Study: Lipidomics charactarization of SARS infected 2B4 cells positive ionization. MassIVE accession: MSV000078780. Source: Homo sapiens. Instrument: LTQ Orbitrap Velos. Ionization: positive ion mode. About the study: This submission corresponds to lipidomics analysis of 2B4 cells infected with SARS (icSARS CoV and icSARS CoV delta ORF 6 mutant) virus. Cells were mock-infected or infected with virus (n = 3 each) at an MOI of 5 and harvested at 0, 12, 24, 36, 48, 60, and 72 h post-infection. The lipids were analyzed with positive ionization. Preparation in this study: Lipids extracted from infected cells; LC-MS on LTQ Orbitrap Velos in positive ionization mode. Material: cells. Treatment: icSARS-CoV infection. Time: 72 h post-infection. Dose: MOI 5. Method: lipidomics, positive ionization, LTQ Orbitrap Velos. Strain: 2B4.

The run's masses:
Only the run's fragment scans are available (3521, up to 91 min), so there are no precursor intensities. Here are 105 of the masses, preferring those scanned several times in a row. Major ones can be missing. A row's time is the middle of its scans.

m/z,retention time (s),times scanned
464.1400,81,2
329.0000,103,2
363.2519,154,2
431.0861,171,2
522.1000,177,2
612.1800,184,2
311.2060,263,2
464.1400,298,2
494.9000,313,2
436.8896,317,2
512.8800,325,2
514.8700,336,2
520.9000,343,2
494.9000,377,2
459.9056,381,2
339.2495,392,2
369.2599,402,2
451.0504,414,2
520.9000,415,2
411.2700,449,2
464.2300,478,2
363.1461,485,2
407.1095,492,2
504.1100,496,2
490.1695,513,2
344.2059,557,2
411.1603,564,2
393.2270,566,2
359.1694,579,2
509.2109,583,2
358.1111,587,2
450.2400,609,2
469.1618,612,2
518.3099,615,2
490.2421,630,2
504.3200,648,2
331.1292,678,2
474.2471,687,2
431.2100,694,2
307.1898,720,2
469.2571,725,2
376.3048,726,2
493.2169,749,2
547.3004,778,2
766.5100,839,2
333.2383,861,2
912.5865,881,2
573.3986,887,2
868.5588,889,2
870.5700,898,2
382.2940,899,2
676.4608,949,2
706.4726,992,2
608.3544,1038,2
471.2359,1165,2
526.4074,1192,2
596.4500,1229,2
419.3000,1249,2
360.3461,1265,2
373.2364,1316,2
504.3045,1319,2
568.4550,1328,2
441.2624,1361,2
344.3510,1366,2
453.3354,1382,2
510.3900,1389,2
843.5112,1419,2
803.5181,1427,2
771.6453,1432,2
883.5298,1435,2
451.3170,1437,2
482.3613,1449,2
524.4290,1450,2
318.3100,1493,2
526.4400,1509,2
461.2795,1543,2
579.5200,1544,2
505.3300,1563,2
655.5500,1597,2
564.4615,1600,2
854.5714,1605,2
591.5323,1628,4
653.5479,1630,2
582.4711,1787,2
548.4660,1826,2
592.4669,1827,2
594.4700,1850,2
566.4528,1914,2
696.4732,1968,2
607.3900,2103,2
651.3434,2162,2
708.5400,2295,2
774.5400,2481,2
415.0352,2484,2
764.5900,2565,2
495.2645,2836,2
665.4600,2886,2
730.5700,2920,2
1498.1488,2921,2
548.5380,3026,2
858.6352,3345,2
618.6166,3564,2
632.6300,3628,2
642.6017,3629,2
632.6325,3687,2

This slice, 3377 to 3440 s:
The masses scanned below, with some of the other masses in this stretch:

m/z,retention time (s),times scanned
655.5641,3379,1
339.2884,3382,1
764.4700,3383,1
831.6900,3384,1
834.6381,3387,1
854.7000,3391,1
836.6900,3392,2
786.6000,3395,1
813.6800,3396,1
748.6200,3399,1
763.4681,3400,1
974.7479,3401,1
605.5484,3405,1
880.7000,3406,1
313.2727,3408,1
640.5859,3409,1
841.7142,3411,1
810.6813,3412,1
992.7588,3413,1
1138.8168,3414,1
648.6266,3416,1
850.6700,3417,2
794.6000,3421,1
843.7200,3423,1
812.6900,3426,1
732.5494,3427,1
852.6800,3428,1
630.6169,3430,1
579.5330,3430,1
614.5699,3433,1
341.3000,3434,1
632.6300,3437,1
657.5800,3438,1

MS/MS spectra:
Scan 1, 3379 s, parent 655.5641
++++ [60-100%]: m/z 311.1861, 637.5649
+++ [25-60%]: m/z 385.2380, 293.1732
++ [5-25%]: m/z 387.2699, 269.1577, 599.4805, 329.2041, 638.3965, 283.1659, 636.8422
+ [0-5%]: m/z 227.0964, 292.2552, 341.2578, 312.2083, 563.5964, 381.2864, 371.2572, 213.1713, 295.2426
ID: Best ion formula, uncertain: C43H75O4+. A better scan would help confirm this. Much of the strong signal is not assigned to this ion.

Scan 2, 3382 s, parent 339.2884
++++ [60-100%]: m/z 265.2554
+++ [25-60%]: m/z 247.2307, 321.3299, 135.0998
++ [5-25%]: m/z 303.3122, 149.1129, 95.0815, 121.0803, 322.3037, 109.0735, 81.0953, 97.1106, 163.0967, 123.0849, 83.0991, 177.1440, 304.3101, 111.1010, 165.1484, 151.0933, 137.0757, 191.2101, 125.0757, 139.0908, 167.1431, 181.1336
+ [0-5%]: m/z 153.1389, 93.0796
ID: Composition C21H39O3+; not identified further. A better scan would help confirm this. Much of the strong signal is not assigned to this ion.

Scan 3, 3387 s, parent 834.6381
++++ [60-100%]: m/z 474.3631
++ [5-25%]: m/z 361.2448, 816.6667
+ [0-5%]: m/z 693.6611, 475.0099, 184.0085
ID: Best ion formula, uncertain: C49H89NO7P+. A better scan would help confirm this. Confidence 0.84.

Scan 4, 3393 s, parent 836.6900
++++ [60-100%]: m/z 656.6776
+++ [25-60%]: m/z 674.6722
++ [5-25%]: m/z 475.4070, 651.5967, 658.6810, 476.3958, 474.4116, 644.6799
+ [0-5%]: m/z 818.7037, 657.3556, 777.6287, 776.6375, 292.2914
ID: Composition C50H94NO8+; not identified further. A better scan would help confirm this.

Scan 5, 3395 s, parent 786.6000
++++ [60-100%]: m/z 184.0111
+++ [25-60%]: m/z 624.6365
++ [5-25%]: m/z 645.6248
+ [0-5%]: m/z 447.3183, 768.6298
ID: Best ion formula, uncertain: C44H85NO8P+. A better scan would help confirm this. Much of the strong signal is not assigned to this ion.

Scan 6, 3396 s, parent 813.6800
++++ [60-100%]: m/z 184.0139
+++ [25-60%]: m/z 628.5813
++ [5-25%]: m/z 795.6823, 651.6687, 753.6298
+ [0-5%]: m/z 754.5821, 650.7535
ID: Best ion formula, uncertain: C47H94N2O6P+. A better scan would help confirm this.

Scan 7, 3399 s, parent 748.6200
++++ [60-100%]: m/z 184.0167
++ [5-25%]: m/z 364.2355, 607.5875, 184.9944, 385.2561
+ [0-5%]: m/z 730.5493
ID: Best ion formula, uncertain: C42H87NO7P+. A better scan would help confirm this.

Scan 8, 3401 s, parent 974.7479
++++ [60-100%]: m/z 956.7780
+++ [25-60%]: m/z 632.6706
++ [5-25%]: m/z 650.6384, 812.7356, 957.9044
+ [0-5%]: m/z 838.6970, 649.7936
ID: Best ion formula, uncertain: C54H104NO13+. A better scan would help confirm this. Much of the strong signal is not assigned to this ion.

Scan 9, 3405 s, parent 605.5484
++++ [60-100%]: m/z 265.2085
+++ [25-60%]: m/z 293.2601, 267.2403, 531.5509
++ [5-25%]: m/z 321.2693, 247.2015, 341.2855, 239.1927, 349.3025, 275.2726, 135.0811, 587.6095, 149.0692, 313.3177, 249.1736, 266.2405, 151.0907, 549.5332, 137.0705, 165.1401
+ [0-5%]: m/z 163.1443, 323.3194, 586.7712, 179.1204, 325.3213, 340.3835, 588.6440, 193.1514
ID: Best ion formula, uncertain: C39H73O4+. A better scan would help confirm this.

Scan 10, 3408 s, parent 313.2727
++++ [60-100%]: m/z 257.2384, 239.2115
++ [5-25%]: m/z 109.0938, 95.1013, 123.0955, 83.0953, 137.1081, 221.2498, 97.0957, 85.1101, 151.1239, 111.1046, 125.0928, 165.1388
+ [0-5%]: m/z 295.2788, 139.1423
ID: Best ion formula, uncertain: C19H37O3+. A better scan would help confirm this. Much of the strong signal is not assigned to this ion.

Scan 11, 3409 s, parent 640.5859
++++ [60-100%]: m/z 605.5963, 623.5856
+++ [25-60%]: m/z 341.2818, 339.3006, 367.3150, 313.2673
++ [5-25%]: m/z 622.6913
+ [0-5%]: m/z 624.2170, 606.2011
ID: Best ion formula, uncertain: C39H78NO5+. A better scan would help confirm this. Much of the strong signal is not assigned to this ion.

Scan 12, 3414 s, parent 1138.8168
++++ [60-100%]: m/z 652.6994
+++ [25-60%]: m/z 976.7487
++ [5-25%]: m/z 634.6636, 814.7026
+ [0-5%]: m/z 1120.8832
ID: Best ion formula, uncertain: C60H116NO18+. A better scan would help confirm this.

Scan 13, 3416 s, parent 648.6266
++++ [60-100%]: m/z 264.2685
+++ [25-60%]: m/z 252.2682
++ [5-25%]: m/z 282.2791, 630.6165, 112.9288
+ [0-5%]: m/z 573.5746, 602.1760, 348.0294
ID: Lipid: Cer 18:1;O2/24:1 (C42H81NO3, [M+H]+).
Peak formulas, by exact mass:
  252.2682 C17H34N+
  264.2685 C18H34N+
  282.2791 C18H36NO+
  630.6165 C42H80NO2+

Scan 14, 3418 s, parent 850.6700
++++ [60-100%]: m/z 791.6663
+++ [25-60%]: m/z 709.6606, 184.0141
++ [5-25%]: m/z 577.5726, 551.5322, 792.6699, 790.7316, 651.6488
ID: Best ion formula, uncertain: C50H93NO7P+. A better scan would help confirm this. Confidence 0.63.
Peak formulas, by exact mass:
  577.5726 C42H73+
  709.6606 C45H90O3P+
  791.6663 C49H92O5P+

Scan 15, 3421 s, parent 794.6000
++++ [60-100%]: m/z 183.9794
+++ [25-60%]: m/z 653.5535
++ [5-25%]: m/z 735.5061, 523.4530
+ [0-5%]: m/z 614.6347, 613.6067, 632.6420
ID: Best ion formula, uncertain: C46H85NO7P+. A better scan would help confirm this. Confidence 0.71.

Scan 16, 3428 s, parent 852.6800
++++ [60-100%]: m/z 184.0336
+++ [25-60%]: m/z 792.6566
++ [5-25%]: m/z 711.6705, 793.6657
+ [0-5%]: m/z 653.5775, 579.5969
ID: Best ion formula, uncertain: C50H95NO7P+.

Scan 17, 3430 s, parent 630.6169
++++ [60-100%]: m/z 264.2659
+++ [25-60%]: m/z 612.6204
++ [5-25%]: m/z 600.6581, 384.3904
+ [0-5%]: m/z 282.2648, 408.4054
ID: [M+H-H2O]+ of Cer 18:1;O2/24:1, C42H81NO3 (rule-based lipid annotation).

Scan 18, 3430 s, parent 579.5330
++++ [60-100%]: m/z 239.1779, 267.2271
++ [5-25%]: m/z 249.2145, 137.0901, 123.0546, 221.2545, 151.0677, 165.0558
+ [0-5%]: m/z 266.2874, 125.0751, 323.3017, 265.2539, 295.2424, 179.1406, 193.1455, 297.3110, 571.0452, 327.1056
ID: Composition C37H71O4+; not identified further. A better scan would help confirm this.

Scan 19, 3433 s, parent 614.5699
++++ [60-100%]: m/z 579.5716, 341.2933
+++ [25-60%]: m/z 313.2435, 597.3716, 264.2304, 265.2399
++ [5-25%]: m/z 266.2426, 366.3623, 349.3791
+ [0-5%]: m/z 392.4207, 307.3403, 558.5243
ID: Best ion formula, uncertain: C37H76NO5+.

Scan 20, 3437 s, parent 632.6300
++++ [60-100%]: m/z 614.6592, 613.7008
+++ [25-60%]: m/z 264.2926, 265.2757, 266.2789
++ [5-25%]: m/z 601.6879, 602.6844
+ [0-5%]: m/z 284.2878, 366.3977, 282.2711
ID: Composition C42H82NO2+; not identified further. A better scan would help confirm this. Much of the strong signal is not assigned to this ion.

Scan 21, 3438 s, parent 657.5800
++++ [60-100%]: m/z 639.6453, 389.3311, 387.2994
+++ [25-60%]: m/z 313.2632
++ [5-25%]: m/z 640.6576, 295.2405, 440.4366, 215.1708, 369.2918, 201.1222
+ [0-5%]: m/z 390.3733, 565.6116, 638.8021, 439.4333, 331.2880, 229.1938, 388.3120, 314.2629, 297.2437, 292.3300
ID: Composition C43H77O4+; not identified further. A better scan would help confirm this. Much of the strong signal is not assigned to this ion.

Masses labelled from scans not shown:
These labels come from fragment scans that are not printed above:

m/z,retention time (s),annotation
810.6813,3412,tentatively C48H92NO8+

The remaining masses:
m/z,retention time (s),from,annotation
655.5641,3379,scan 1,tentatively C43H75O4+ (the spectrum may be mixed)
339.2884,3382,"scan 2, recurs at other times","probably C21H39O3+ (the spectrum may be mixed) (perhaps background, or a peak's tail)"
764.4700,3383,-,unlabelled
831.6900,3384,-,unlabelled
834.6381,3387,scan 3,tentatively C49H89NO7P+
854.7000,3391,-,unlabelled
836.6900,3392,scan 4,probably C50H94NO8+
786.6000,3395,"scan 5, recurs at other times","tentatively C44H85NO8P+ (the spectrum may be mixed) (perhaps background, or a peak's tail)"
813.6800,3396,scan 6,tentatively C47H94N2O6P+
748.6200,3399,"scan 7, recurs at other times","tentatively C42H87NO7P+ (perhaps background, or a peak's tail)"
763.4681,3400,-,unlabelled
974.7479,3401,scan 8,tentatively C54H104NO13+ (the spectrum may be mixed)
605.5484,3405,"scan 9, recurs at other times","tentatively C39H73O4+ (perhaps background, or a peak's tail)"
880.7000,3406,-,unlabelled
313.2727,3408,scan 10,tentatively C19H37O3+ (the spectrum may be mixed)
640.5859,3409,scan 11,tentatively C39H78NO5+ (the spectrum may be mixed)
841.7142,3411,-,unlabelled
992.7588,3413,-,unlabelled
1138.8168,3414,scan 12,tentatively C60H116NO18+
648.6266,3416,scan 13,"Cer 18:1;O2/24:1, C42H81NO3 [M+H]+"
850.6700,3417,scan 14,tentatively C50H93NO7P+
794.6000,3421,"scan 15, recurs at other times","tentatively C46H85NO7P+ (perhaps background, or a peak's tail)"
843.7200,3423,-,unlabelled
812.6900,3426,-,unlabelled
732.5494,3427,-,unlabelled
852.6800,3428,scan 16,tentatively C50H95NO7P+
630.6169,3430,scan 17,"Cer 18:1;O2/24:1, C42H81NO3 [M+H-H2O]+"
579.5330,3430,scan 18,probably C37H71O4+
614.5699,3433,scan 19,tentatively C37H76NO5+
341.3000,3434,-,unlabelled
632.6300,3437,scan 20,probably C42H82NO2+ (the spectrum may be mixed)
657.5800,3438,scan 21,probably C43H77O4+ (the spectrum may be mixed)